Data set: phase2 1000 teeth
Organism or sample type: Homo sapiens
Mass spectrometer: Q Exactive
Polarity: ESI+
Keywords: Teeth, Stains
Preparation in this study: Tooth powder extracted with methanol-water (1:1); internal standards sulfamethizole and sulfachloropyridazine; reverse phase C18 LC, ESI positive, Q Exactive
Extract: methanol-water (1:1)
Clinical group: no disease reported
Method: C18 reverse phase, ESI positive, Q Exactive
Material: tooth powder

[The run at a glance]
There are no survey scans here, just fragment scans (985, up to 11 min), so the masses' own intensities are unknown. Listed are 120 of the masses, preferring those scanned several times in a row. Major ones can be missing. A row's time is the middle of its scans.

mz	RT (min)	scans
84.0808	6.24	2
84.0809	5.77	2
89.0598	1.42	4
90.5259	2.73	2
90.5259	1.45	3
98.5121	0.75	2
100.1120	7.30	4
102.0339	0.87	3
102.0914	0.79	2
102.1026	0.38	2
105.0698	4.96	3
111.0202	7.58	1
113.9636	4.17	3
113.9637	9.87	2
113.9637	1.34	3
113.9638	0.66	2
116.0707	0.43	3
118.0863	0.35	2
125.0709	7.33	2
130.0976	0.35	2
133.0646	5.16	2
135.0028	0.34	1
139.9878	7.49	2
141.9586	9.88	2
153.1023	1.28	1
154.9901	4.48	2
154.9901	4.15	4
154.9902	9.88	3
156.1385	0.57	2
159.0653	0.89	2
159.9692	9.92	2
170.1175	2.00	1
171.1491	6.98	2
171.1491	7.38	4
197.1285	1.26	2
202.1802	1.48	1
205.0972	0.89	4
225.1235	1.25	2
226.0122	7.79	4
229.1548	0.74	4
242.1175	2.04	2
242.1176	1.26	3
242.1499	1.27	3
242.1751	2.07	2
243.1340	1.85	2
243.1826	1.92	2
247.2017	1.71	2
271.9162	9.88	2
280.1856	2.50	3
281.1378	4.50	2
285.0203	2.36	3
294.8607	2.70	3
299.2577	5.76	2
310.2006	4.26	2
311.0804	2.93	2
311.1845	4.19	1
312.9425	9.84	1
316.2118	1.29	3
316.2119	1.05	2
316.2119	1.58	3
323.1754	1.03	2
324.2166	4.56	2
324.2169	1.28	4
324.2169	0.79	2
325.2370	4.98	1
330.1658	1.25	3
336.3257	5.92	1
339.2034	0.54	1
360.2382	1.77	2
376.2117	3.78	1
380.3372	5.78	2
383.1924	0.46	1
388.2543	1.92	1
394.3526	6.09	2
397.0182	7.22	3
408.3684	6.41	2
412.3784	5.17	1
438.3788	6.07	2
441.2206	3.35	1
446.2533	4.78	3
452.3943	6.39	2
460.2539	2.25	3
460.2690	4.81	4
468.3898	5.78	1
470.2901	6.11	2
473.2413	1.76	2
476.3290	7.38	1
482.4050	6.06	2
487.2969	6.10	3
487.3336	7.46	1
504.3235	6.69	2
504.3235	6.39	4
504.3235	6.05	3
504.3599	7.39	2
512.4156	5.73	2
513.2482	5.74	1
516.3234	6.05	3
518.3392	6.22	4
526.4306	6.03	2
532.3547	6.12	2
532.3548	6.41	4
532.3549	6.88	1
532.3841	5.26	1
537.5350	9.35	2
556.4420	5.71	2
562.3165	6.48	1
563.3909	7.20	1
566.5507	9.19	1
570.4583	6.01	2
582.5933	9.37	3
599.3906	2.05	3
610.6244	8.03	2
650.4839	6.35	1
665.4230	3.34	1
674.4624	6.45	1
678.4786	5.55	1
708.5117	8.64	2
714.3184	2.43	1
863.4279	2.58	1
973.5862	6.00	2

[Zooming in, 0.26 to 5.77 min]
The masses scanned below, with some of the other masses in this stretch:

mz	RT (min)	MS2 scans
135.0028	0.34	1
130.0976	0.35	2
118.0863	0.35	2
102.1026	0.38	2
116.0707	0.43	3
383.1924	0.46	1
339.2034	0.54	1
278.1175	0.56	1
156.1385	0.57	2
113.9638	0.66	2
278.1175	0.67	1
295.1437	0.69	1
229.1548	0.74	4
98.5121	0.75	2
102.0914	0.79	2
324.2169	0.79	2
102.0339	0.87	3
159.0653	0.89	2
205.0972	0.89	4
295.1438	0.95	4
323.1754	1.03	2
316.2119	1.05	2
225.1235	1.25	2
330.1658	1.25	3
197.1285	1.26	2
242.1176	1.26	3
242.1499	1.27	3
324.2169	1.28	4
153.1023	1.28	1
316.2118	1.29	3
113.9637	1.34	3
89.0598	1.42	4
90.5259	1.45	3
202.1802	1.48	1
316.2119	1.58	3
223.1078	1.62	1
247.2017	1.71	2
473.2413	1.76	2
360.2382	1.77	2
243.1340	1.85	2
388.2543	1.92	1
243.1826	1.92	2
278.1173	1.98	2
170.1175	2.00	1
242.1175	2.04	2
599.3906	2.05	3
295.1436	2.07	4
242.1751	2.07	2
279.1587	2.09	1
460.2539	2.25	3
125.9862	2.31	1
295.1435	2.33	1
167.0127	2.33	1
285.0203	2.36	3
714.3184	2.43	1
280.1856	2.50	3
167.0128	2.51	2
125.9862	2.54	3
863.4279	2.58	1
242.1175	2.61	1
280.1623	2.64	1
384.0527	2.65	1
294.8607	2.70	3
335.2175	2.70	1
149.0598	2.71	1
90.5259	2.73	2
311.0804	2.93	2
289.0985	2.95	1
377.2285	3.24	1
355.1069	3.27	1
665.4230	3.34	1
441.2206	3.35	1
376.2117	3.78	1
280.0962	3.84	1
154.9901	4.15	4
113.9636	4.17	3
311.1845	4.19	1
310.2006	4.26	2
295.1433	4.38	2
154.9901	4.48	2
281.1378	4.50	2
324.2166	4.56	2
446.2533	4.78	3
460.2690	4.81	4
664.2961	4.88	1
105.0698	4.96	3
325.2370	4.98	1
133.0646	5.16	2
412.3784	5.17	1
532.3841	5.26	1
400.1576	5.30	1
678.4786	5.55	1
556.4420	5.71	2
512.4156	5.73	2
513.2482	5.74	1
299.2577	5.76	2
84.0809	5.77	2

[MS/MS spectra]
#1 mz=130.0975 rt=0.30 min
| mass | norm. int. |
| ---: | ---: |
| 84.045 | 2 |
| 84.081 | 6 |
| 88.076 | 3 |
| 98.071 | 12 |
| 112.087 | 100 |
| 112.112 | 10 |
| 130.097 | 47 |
The ion is C5H12N3O+. (p = 1.00).
Structure candidates for C5H11N3O [M+H]+, most likely first: 4-guanidinobutanal, N=C(N)NCCCC=O 0.25; 2-hydroxypyrrolidine-1-carboximidamide, N=C(N)N1CCCC1O 0.09; CN1C(N)=NCCC1O (in silico) 0.04; 2-(4,5-dihydro-1H-imidazol-2-ylamino)ethanol, OCCNC1=NCCN1 0.04; 2-(2-amino-4,5-dihydroimidazol-1-yl)ethanol, NC1=NCCN1CCO 0.04; other 0.54
Peaks: 98.071: C4H8N3+ (loss of CH4O); 112.087: C5H10N3+ (loss of H2O); 130.097: precursor

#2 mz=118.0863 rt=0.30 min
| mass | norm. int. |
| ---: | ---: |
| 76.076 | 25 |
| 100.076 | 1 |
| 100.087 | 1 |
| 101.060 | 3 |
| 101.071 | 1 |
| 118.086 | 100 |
The ion is C5H12NO2+. (p = 1.00).
Peaks: 76.076: C3H10NO+ (loss of C2H2O); 100.076: C5H10NO+ (loss of H2O); 101.060: C5H9O2+ (loss of NH3); 118.086: precursor

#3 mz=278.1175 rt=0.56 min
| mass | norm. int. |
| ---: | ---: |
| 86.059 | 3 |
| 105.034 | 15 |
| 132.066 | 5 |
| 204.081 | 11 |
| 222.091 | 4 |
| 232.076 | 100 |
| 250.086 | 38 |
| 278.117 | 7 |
C18H15NO2, seen as [M+H]+. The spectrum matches Ethyl 2-cyano-3,3-diphenylacrylate, CCOC(=O)C(C#N)=C(c1ccccc1)c1ccccc1 (MSI level 2).
Peaks: 105.034: C7H5O+; 204.081: C15H10N+ (*C(C#N)=C(c1ccccc1)c1ccccc1); 222.091: C15H12NO+ (loss of C3H4O); 232.076: C16H10NO+ (loss of C2H6O); 250.086: C16H12NO2+ (loss of C2H4); 278.117: precursor

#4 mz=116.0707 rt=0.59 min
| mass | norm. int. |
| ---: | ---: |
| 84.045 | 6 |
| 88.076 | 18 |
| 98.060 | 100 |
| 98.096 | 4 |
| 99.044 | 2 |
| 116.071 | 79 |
The ion is C5H10NO2+. (p = 1.00).
Peaks: 84.045: C4H6NO+ (loss of CH4O); 88.076: C4H10NO+ (loss of CO); 98.060: C5H8NO+ (loss of H2O); 116.071: precursor

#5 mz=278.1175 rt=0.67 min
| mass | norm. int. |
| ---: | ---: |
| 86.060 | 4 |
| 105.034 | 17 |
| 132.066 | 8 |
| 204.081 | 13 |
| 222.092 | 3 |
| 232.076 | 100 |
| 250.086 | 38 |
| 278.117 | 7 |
Putatively Ethyl 2-cyano-3,3-diphenylacrylate (C18H15NO2, [M+H]+): c1ccc(C(=C(C#N)C(=O)OCC)c2ccccc2)cc1.
Peaks: 105.034: C7H5O+; 204.081: C15H10N+ (*C(C#N)=C(c1ccccc1)c1ccccc1); 222.092: C15H12NO+ (loss of C3H4O); 232.076: C16H10NO+ (loss of C2H6O); 250.086: C16H12NO2+ (loss of C2H4); 278.117: precursor

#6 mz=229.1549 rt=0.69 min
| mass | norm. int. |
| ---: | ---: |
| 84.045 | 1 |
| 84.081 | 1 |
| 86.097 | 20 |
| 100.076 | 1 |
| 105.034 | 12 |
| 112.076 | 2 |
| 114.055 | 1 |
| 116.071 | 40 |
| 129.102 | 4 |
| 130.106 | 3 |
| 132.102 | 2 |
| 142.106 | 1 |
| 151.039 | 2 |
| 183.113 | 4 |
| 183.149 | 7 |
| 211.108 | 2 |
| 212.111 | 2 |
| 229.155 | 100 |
C11H21N2O3+; most likely C11H20N2O3 as [M+H]+. No structure assigned. (p = 0.96). Likely class: Carboxylic acids and derivatives.
Structure candidates for C11H20N2O3 [M+H]+, most likely first: Leucylproline, CC(C)CC(N)C(=O)N1CCCC1C(=O)O 0.05; Pro-ile, CCC(C)C(NC(=O)C1CCCN1)C(=O)O 0.04; H-Ile-Pro-OH, CCC(C)C(N)C(=O)N1CCCC1C(=O)O 0.04; other 0.87
Peaks: 86.097: C5H12N+; 105.034: C7H5O+; 112.076: C6H10NO+; 116.071: C5H10NO2+; 129.102: C6H13N2O+; 132.102: C6H14NO2+ (loss of C5H7NO); 183.113: C9H15N2O2+ (loss of C2H6O); 183.149: C10H19N2O+ (loss of CH2O2); 229.155: precursor

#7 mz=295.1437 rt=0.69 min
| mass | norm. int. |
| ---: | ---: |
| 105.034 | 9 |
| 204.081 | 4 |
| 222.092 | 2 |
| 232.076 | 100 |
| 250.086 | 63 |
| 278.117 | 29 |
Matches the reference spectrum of Ethyl 2-cyano-3,3-diphenylacrylate. Formula C18H15NO2, ion [M+NH4]+, structure CCOC(=O)C(C#N)=C(c1ccccc1)c1ccccc1.
Peaks: 105.034: C7H5O+; 204.081: C15H10N+ (*C(C#N)=C(c1ccccc1)c1ccccc1); 222.092: C15H12NO+ (loss of C3H7NO); 232.076: C16H10NO+ (*C(=O)C(C#N)=C(c1ccccc1)c1ccccc1); 250.086: C16H12NO2+ (loss of C2H7N); 278.117: C18H16NO2+ (loss of NH3)

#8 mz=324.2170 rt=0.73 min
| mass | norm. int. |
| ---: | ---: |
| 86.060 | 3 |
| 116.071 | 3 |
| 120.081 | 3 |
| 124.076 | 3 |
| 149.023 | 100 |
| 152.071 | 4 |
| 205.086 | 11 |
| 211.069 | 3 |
The ion is C18H30NO4+. (p = 0.94).
Peaks: 149.023: C8H5O3+

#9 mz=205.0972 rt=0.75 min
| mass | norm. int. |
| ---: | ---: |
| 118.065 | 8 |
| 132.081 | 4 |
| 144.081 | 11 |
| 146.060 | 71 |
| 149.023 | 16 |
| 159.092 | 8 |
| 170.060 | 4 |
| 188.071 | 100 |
[M+H]+, C11H12N2O2, NC(Cc1c[nH]c2ccccc12)C(=O)O, Tryptophan [level 2] Alternative with the same formula: O=C(O)CNCc1c[nH]c2ccccc12. Belongs to Organoheterocyclic compounds > Indoles and derivatives.
Peaks: 118.065: C8H8N+ (loss of C3H5NO2); 132.081: C9H10N+ (loss of C2H3NO2); 144.081: C10H10N+ (loss of CH3NO2); 146.060: C9H8NO+ (loss of C2H5NO); 159.092: C10H11N2+ (loss of CH2O2); 170.060: C11H8NO+ (loss of H2O + NH3); 188.071: C11H10NO2+ (loss of NH3)

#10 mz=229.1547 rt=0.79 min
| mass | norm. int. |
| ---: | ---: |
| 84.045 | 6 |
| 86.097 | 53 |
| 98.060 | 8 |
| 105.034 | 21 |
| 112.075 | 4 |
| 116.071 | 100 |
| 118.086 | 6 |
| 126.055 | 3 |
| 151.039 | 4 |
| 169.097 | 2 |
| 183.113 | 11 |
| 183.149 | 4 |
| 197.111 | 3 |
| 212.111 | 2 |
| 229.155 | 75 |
C11H21N2O3+; most likely C11H20N2O3 as [M+H]+. No structure assigned. (p = 0.95). Likely class: Carboxylic acids and derivatives.
Structure candidates for C11H20N2O3 [M+H]+, most likely first: Leucylproline, CC(C)CC(N)C(=O)N1CCCC1C(=O)O 0.05; Pro-ile, CCC(C)C(NC(=O)C1CCCN1)C(=O)O 0.04; H-Ile-Pro-OH, CCC(C)C(N)C(=O)N1CCCC1C(=O)O 0.04; other 0.87
Peaks: 84.045: C4H6NO+; 86.097: C5H12N+; 98.060: C5H8NO+; 105.034: C7H5O+; 112.075: C6H10NO+; 116.071: C5H10NO2+; 118.086: C5H12NO2+; 183.113: C9H15N2O2+ (loss of C2H6O); 183.149: C10H19N2O+ (loss of CH2O2); 229.155: precursor

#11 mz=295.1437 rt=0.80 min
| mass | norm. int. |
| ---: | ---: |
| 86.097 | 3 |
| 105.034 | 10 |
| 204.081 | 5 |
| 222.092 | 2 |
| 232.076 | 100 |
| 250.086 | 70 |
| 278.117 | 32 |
Ethyl 2-cyano-3,3-diphenylacrylate, C18H15NO2, [M+NH4]+, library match (level 2). SMILES c1(C(=C(C#N)C(=O)OCC)c2ccccc2)ccccc1.
Peaks: 105.034: C7H5O+; 204.081: C15H10N+ (*C(C#N)=C(c1ccccc1)c1ccccc1); 222.092: C15H12NO+ (loss of C3H7NO); 232.076: C16H10NO+ (*C(=O)C(C#N)=C(c1ccccc1)c1ccccc1); 250.086: C16H12NO2+ (loss of C2H7N); 278.117: C18H16NO2+ (loss of NH3)

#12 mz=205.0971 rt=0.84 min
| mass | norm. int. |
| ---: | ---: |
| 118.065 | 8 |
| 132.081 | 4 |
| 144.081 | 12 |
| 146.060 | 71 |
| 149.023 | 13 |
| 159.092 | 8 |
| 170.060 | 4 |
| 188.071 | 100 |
[M+H]+, C11H12N2O2, [nH]1cc(CC(N)C(=O)O)c2ccccc12, Tryptophan [level 2] Could also be O=C(O)CNCc1c[nH]c2ccccc12. (Organoheterocyclic compounds / Indoles and derivatives).
Peaks: 118.065: C8H8N+ (loss of C3H5NO2); 132.081: C9H10N+ (loss of C2H3NO2); 144.081: C10H10N+ (loss of CH3NO2); 146.060: C9H8NO+ (loss of C2H5NO); 159.092: C10H11N2+ (loss of CH2O2); 170.060: C11H8NO+ (loss of H2O + NH3); 188.071: C11H10NO2+ (loss of NH3)

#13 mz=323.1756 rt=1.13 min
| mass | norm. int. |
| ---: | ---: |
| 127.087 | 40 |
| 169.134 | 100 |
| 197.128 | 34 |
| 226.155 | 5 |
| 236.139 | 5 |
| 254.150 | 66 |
Low-mass fragments fit 169.134 C9H17N2O+, 127.087 C6H11N2O+.

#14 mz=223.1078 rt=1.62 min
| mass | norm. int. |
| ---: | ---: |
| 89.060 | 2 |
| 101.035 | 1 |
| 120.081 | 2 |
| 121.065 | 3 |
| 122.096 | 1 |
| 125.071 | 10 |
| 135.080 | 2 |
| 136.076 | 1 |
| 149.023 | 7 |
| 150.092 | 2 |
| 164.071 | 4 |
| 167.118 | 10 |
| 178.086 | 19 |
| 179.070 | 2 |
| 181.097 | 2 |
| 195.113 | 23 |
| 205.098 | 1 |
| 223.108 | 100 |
The ion is C11H15N2O3+. (p = 0.99).
Peaks: 120.081: C8H10N+; 121.065: C8H9O+; 125.071: C6H9N2O+ (loss of C5H6O2); 135.080: C9H11O+ (loss of C2H4N2O2); 136.076: C8H10NO+ (loss of C3H5NO2); 149.023: C8H5O3+ (loss of C3H10N2); 150.092: C9H12NO+ (loss of C2H3NO2); 164.071: C9H10NO2+ (loss of C2H5NO); 167.118: C9H15N2O+ (loss of C2O2); 178.086: C10H12NO2+ (loss of CH3NO); 179.070: C10H11O3+ (loss of CH4N2); 181.097: C9H13N2O2+ (loss of C2H2O); 195.113: C10H15N2O2+ (loss of CO); 205.098: C11H13N2O2+ (loss of H2O); 223.108: precursor

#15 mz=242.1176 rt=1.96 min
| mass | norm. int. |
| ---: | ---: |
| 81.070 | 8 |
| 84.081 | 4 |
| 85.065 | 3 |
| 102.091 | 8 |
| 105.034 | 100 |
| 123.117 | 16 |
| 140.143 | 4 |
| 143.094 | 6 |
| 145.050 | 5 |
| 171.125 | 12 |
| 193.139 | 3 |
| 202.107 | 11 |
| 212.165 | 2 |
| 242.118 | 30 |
The ion is C15H16NO2+. (p = 0.99). Likely class: Benzene and substituted derivatives.
Peaks: 81.070: C6H9+; 105.034: C7H5O+; 242.118: precursor

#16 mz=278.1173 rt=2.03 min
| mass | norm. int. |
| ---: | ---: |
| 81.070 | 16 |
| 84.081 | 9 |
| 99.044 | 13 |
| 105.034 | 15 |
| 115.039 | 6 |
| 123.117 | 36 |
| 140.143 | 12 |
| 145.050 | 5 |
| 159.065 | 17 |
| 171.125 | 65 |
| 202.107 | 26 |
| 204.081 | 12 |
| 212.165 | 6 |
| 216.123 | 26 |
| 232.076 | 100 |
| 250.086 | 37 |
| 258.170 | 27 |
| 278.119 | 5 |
[M+H]+ of C18H15NO2: Ethyl 2-cyano-3,3-diphenylacrylate, CCOC(=O)C(C#N)=C(c1ccccc1)c1ccccc1, or an isomer much like it.

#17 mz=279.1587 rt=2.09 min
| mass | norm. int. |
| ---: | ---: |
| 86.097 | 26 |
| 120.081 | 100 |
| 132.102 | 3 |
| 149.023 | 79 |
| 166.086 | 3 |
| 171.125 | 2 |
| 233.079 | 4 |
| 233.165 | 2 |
Low-mass fragments fit 120.081 C8H10N+, 86.097 C5H12N+. Commonly read as 120.081 (phenylalanine immonium), 86.097 (leucine or isoleucine immonium), though other structures fit.

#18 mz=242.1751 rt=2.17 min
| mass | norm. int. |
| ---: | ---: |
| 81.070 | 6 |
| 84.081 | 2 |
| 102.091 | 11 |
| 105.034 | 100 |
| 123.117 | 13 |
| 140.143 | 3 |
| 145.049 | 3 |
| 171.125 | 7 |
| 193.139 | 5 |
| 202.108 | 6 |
Best ion formula, uncertain: C13H24NO3+. This scan alone may not settle the call. (p = 0.74).
Peaks: 81.070: C6H9+; 105.034: C7H5O+; 123.117: C9H15+

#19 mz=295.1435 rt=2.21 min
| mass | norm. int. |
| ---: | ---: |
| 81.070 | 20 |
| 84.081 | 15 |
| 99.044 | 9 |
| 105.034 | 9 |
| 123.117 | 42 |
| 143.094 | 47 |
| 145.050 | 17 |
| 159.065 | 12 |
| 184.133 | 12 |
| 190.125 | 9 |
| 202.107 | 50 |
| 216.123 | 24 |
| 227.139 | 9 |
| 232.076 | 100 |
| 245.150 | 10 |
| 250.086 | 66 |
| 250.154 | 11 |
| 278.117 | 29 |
Tentatively Ethyl 2-cyano-3,3-diphenylacrylate, CCOC(=O)C(C#N)=C(c1ccccc1)c1ccccc1 or a related isomer (C18H15NO2, [M+NH4]+). (p = 0.69).
Structure candidates for C18H15NO2 [M+NH4]+, most likely first: Ethyl 2-cyano-3,3-diphenylacrylate, CCOC(=O)C(C#N)=C(c1ccccc1)c1ccccc1 0.33; other 0.67
Peaks: 81.070: C6H9+; 84.081: C5H10N+; 99.044: C5H7O2+; 105.034: C7H5O+; 232.076: C16H10NO+; 250.086: C16H12NO2+ (loss of C2H7N); 278.117: C18H16NO2+ (loss of NH3)

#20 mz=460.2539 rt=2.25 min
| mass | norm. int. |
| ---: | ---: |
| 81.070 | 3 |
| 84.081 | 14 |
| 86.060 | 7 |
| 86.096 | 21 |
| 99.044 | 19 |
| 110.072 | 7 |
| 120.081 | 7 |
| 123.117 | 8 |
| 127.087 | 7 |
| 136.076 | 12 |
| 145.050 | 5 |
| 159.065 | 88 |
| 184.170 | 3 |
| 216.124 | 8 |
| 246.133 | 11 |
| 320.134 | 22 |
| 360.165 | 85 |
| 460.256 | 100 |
C22H38NO9+; most likely C22H37NO9 as [M+H]+. No structure assigned. This scan alone may not settle the call. (p = 0.71).
Structure candidates for C22H37NO9 [M+H]+, most likely first: COC(=O)CCC(=O)OC1CC(C)(C)N(CCOC(=O)CCC(=O)OCCO)C(C)(C)C1 (in silico) 0.13; other 0.87
Peaks: 84.081: C5H10N+; 86.060: C4H8NO+; 86.096: C5H12N+; 99.044: C5H7O2+; 120.081: C8H10N+; 123.117: C9H15+; 136.076: C8H10NO+; 145.050: C6H9O4+; 159.065: C7H11O4+; 246.133: C11H20NO5+; 320.134: C13H22NO8+; 360.165: C16H26NO8+; 460.256: precursor

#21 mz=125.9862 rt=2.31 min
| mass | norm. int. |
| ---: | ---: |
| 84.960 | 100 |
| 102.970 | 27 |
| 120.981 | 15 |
Likely calcium adduct ion: CaC3H4NO2+. (p = 0.65)

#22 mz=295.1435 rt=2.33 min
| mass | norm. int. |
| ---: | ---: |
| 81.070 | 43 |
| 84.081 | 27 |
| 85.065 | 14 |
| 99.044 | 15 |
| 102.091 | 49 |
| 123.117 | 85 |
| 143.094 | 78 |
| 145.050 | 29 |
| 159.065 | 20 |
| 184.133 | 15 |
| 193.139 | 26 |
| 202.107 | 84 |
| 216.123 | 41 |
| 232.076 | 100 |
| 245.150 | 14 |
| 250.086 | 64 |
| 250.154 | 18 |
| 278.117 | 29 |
Tentatively Ethyl 2-cyano-3,3-diphenylacrylate, CCOC(=O)C(C#N)=C(c1ccccc1)c1ccccc1 or a related isomer (C18H15NO2, [M+NH4]+). (p = 0.69).
Structure candidates for C18H15NO2 [M+NH4]+, most likely first: Ethyl 2-cyano-3,3-diphenylacrylate, CCOC(=O)C(C#N)=C(c1ccccc1)c1ccccc1 0.33; other 0.67
Peaks: 81.070: C6H9+; 84.081: C5H10N+; 85.065: C5H9O+; 99.044: C5H7O2+; 102.091: C5H12NO+; 232.076: C16H10NO+; 250.086: C16H12NO2+ (loss of C2H7N); 278.117: C18H16NO2+ (loss of NH3)

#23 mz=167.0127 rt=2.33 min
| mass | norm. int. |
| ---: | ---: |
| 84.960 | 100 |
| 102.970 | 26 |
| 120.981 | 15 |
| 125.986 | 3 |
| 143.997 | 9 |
Likely inorganic or metal-containing ion. (p = 0.80)

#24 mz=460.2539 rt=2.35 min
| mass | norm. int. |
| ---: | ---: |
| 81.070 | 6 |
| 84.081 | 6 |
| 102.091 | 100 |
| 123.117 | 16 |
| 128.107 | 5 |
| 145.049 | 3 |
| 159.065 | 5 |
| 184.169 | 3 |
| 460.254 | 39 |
Best ion formula, uncertain: C22H38NO9+. This scan alone may not settle the call. (p = 0.75).
Peaks: 81.070: C6H9+; 84.081: C5H10N+; 102.091: C5H12NO+; 123.117: C9H15+; 128.107: C7H14NO+; 159.065: C7H11O4+; 460.254: precursor

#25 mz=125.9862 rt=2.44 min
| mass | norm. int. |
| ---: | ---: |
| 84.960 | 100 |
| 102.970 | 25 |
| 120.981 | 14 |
Likely calcium adduct ion: CaC3H4NO2+. (p = 0.65)

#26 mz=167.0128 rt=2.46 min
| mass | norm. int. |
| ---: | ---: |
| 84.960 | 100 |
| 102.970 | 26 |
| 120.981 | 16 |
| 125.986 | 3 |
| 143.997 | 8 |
Likely inorganic or metal-containing ion. (p = 0.80)

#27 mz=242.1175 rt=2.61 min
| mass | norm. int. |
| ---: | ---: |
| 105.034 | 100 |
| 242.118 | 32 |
The ion is C15H16NO2+. (p = 0.98).
Peaks: 105.034: C7H5O+; 242.118: precursor

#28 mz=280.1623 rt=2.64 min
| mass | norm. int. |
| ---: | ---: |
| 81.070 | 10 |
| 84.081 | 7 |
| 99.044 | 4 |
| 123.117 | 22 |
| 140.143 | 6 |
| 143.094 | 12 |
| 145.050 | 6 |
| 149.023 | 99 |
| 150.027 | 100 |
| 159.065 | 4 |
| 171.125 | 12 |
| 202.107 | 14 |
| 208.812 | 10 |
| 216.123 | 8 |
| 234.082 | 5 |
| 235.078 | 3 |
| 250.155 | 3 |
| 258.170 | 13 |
Low-mass fragments fit 140.143 C9H18N+, 123.117 C9H15+, 84.081 C5H10N+, 81.070 C6H9+.

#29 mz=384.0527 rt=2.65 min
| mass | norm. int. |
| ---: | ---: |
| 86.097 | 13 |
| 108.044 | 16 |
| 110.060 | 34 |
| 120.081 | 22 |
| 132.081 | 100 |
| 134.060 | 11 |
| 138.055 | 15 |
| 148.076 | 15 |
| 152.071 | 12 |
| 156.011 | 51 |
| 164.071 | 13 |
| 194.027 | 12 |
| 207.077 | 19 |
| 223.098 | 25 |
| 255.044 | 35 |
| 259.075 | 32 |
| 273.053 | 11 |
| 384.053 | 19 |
Tentative formulas, best first: C11H18N3O8S2+, score 0.26. Low-mass fragments fit 152.071 C8H10NO2+, 138.055 C7H8NO2+, 132.081 C9H10N+, 120.081 C8H10N+, 110.060 C6H8NO+, 108.044 C6H6NO+, 86.097 C5H12N+. Commonly read as 120.081 (phenylalanine immonium), though other structures fit.

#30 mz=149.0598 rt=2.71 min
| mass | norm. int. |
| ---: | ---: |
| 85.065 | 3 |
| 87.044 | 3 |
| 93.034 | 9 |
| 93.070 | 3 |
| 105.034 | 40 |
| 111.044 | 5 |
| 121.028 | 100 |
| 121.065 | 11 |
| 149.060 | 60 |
The ion is C9H9O2+. (p = 1.00).
Peaks: 93.034: C6H5O+ (loss of C3H4O); 105.034: C7H5O+ (loss of C2H4O); 111.044: C6H7O2+ (loss of C3H2); 121.028: C7H5O2+ (loss of C2H4); 121.065: C8H9O+ (loss of CO); 149.060: precursor

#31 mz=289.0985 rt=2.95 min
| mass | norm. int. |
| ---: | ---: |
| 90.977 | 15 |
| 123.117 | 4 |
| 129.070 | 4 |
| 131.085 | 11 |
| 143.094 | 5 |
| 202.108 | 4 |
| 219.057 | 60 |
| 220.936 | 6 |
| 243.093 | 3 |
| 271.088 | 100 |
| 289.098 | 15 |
C16H18O3P+; most likely C16H17O3P as [M+H]+. No structure assigned. (p = 0.90). Likely class: Benzene and substituted derivatives.
Structure candidates for C16H17O3P [M+H]+, most likely first: 3-diphenylphosphoryl-2-methylpropanoic acid, CC(CP(=O)(c1ccccc1)c1ccccc1)C(=O)O 0.17; 2-diphenylphosphorylbutanoic acid, CCC(C(=O)O)P(=O)(c1ccccc1)c1ccccc1 0.12; 2-diphenylphosphoryl-1-[(2S)-oxiran-2-yl]ethanol, O=P(CC(O)C1CO1)(c1ccccc1)c1ccccc1 0.08; 4-diphenylphosphorylbut-3-ene-1,2-diol, O=P(C=CC(O)CO)(c1ccccc1)c1ccccc1 0.07; other 0.56
Peaks: 129.070: C10H9+; 131.085: C10H11+; 289.098: precursor

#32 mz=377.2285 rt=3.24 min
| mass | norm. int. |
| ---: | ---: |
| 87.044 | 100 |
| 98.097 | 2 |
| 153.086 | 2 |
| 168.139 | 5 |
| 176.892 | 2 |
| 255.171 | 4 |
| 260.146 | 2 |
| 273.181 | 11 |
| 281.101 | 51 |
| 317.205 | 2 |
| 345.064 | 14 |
C17H33N2O7+; most likely C17H32N2O7 as [M+H]+. No structure assigned. (p = 0.83). Likely class: Carboxylic acids and derivatives. This ion alone may not settle the call.
Peaks: 87.044: C4H7O2+; 168.139: C10H18NO+; 255.171: C13H23N2O3+; 273.181: C13H25N2O4+

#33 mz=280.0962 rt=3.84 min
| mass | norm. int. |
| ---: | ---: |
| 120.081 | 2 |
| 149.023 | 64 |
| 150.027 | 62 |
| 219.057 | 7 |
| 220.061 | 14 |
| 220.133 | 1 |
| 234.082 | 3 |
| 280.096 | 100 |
Best ion formula, uncertain: C18H16OP+. What was isolated is the M+1 isotope of that ion.

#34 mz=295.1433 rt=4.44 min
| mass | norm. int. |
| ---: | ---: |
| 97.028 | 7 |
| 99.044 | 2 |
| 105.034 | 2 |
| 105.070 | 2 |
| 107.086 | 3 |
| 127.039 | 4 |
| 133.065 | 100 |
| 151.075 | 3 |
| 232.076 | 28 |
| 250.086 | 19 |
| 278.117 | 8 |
C18H19N2O2+; most likely C18H18N2O2 as [M+H]+. No structure assigned. (p = 0.73).
Peaks: 97.028: C5H5O2+; 133.065: C9H9O+; 232.076: C16H10NO+; 250.086: C16H12NO2+ (loss of C2H7N); 278.117: C18H16NO2+ (loss of NH3)

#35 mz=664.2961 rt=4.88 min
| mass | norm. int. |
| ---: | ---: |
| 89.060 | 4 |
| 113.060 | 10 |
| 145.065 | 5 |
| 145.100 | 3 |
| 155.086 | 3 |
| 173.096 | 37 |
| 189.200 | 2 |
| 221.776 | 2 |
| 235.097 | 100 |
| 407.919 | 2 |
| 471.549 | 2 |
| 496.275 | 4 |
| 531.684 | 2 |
Tentative formulas, best first: C33H46NO13+, score 0.57. The first would be C33H42O13 as [M+NH4]+. Assuming C33H46NO13+: assigned ions: 235.097 C13H15O4+, 173.096 C12H13O+, 145.065 C10H9O+, 113.060 C6H9O2+, 89.060 C4H9O2+.

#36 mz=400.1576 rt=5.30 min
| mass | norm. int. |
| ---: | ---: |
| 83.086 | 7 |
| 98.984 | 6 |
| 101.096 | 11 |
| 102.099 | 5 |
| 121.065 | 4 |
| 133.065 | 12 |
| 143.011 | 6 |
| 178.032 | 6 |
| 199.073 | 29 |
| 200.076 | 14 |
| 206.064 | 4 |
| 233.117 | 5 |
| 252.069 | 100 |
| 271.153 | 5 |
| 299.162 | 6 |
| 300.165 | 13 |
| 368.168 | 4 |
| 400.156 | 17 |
Tentative formulas, best first: C16H27NNaO9+, score 0.20. Low-mass fragments fit 101.096 C6H13O+, 83.086 C6H11+.

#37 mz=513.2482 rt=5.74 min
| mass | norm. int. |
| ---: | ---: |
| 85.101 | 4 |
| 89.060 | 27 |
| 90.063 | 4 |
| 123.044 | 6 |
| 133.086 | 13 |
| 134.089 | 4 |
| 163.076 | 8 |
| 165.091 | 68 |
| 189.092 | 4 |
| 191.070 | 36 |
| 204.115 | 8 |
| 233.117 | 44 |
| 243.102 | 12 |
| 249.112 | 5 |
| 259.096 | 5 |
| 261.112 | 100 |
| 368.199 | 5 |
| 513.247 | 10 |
Best ion formula, uncertain: C29H37O8+. (p = 0.59).
Peaks: 123.044: C7H7O2+; 163.076: C10H11O2+; 165.091: C10H13O2+; 191.070: C11H11O3+; 233.117: C14H17O3+; 243.102: C15H15O3+; 249.112: C14H17O4+; 259.096: C15H15O4+; 261.112: C15H17O4+; 513.247: precursor

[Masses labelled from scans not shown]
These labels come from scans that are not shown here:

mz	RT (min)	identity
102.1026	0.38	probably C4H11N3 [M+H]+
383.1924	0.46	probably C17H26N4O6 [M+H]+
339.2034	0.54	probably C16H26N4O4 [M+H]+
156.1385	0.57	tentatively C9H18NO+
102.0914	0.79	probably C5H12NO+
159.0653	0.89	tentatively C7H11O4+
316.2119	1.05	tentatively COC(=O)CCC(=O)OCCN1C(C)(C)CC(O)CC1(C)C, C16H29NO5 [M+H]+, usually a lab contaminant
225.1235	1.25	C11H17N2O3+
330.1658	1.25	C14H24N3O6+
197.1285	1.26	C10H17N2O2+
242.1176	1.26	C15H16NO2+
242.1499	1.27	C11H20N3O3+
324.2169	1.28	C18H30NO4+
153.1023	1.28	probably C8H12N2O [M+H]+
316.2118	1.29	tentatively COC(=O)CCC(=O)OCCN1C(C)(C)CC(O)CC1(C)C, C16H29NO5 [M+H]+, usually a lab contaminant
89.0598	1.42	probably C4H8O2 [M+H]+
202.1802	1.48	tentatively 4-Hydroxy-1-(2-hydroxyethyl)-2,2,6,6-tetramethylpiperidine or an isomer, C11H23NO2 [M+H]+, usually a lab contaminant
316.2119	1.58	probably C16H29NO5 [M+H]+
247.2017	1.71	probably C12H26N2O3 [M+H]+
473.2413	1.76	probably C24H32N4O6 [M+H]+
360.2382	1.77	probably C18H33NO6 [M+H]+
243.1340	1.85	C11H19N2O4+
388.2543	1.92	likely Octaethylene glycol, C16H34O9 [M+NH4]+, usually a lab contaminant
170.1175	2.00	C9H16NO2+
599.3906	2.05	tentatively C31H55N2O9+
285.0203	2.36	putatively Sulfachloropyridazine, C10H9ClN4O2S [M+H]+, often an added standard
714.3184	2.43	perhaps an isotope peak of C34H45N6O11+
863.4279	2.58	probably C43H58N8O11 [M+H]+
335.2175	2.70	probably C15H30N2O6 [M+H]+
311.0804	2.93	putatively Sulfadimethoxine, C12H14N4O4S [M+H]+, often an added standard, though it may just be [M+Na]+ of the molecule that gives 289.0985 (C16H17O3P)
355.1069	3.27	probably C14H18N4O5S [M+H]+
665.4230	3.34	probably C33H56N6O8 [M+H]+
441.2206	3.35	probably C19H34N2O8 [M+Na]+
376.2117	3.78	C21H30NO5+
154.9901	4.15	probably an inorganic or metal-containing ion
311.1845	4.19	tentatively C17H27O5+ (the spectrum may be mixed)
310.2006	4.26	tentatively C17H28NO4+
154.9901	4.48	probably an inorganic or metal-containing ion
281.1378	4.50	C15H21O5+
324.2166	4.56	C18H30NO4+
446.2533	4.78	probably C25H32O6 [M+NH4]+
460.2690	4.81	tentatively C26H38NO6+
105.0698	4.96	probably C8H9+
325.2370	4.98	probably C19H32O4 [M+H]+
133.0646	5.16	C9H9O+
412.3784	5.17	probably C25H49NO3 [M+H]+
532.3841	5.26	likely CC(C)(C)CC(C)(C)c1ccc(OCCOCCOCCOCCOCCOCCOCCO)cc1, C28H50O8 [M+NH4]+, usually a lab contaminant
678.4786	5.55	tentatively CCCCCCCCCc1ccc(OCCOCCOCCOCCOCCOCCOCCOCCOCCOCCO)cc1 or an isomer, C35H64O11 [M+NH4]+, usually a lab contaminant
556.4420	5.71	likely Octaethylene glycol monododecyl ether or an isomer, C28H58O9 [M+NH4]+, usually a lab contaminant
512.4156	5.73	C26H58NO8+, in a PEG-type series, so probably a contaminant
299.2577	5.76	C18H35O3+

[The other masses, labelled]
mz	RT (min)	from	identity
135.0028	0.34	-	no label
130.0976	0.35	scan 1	C5H12N3O+
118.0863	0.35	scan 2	C5H12NO2+
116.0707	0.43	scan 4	C5H10NO2+
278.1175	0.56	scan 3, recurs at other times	putatively Ethyl 2-cyano-3,3-diphenylacrylate, C18H15NO2 [M+H]+ (perhaps background, or a peak's tail)
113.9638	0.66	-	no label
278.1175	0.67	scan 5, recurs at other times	putatively Ethyl 2-cyano-3,3-diphenylacrylate, C18H15NO2 [M+H]+ (perhaps background, or a peak's tail)
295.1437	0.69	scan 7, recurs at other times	putatively Ethyl 2-cyano-3,3-diphenylacrylate, C18H15NO2 [M+NH4]+ (perhaps background, or a peak's tail)
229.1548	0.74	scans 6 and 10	probably C11H20N2O3 [M+H]+
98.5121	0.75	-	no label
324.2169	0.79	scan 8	C18H30NO4+
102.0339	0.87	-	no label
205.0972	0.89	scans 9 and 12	putatively Tryptophan or an isomer, C11H12N2O2 [M+H]+
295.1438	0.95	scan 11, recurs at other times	putatively Ethyl 2-cyano-3,3-diphenylacrylate, C18H15NO2 [M+NH4]+ (perhaps background, or a peak's tail)
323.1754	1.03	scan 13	no label
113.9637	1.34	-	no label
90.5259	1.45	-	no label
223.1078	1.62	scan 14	C11H15N2O3+
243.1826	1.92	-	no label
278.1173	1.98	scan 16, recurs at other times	likely Ethyl 2-cyano-3,3-diphenylacrylate or an isomer, C18H15NO2 [M+H]+ (perhaps background, or a peak's tail)
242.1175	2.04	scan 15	C15H16NO2+
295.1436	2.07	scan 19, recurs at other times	tentatively Ethyl 2-cyano-3,3-diphenylacrylate or an isomer, C18H15NO2 [M+NH4]+ (perhaps background, or a peak's tail)
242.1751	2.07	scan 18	tentatively C13H24NO3+
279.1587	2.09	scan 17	no label
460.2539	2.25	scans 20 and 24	probably C22H37NO9 [M+H]+
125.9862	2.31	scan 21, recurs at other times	probably a calcium adduct ion (perhaps background, or a peak's tail)
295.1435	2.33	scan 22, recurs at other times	tentatively Ethyl 2-cyano-3,3-diphenylacrylate or an isomer, C18H15NO2 [M+NH4]+ (perhaps background, or a peak's tail)
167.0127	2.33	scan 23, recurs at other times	probably an inorganic or metal-containing ion (perhaps background, or a peak's tail)
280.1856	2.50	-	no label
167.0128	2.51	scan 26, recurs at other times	probably an inorganic or metal-containing ion (perhaps background, or a peak's tail)
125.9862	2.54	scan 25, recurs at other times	probably a calcium adduct ion (perhaps background, or a peak's tail)
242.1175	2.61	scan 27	C15H16NO2+
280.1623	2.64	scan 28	no label
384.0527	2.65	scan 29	no label
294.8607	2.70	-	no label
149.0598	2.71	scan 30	C9H9O2+
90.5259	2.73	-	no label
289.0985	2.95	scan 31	probably C16H17O3P [M+H]+
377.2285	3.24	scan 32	probably C17H32N2O7 [M+H]+
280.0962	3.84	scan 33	perhaps an isotope peak of C18H16OP+
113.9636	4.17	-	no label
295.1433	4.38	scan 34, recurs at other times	probably C18H18N2O2 [M+H]+ (perhaps background, or a peak's tail)
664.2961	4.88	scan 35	no label
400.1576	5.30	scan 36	no label
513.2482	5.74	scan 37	tentatively C29H37O8+
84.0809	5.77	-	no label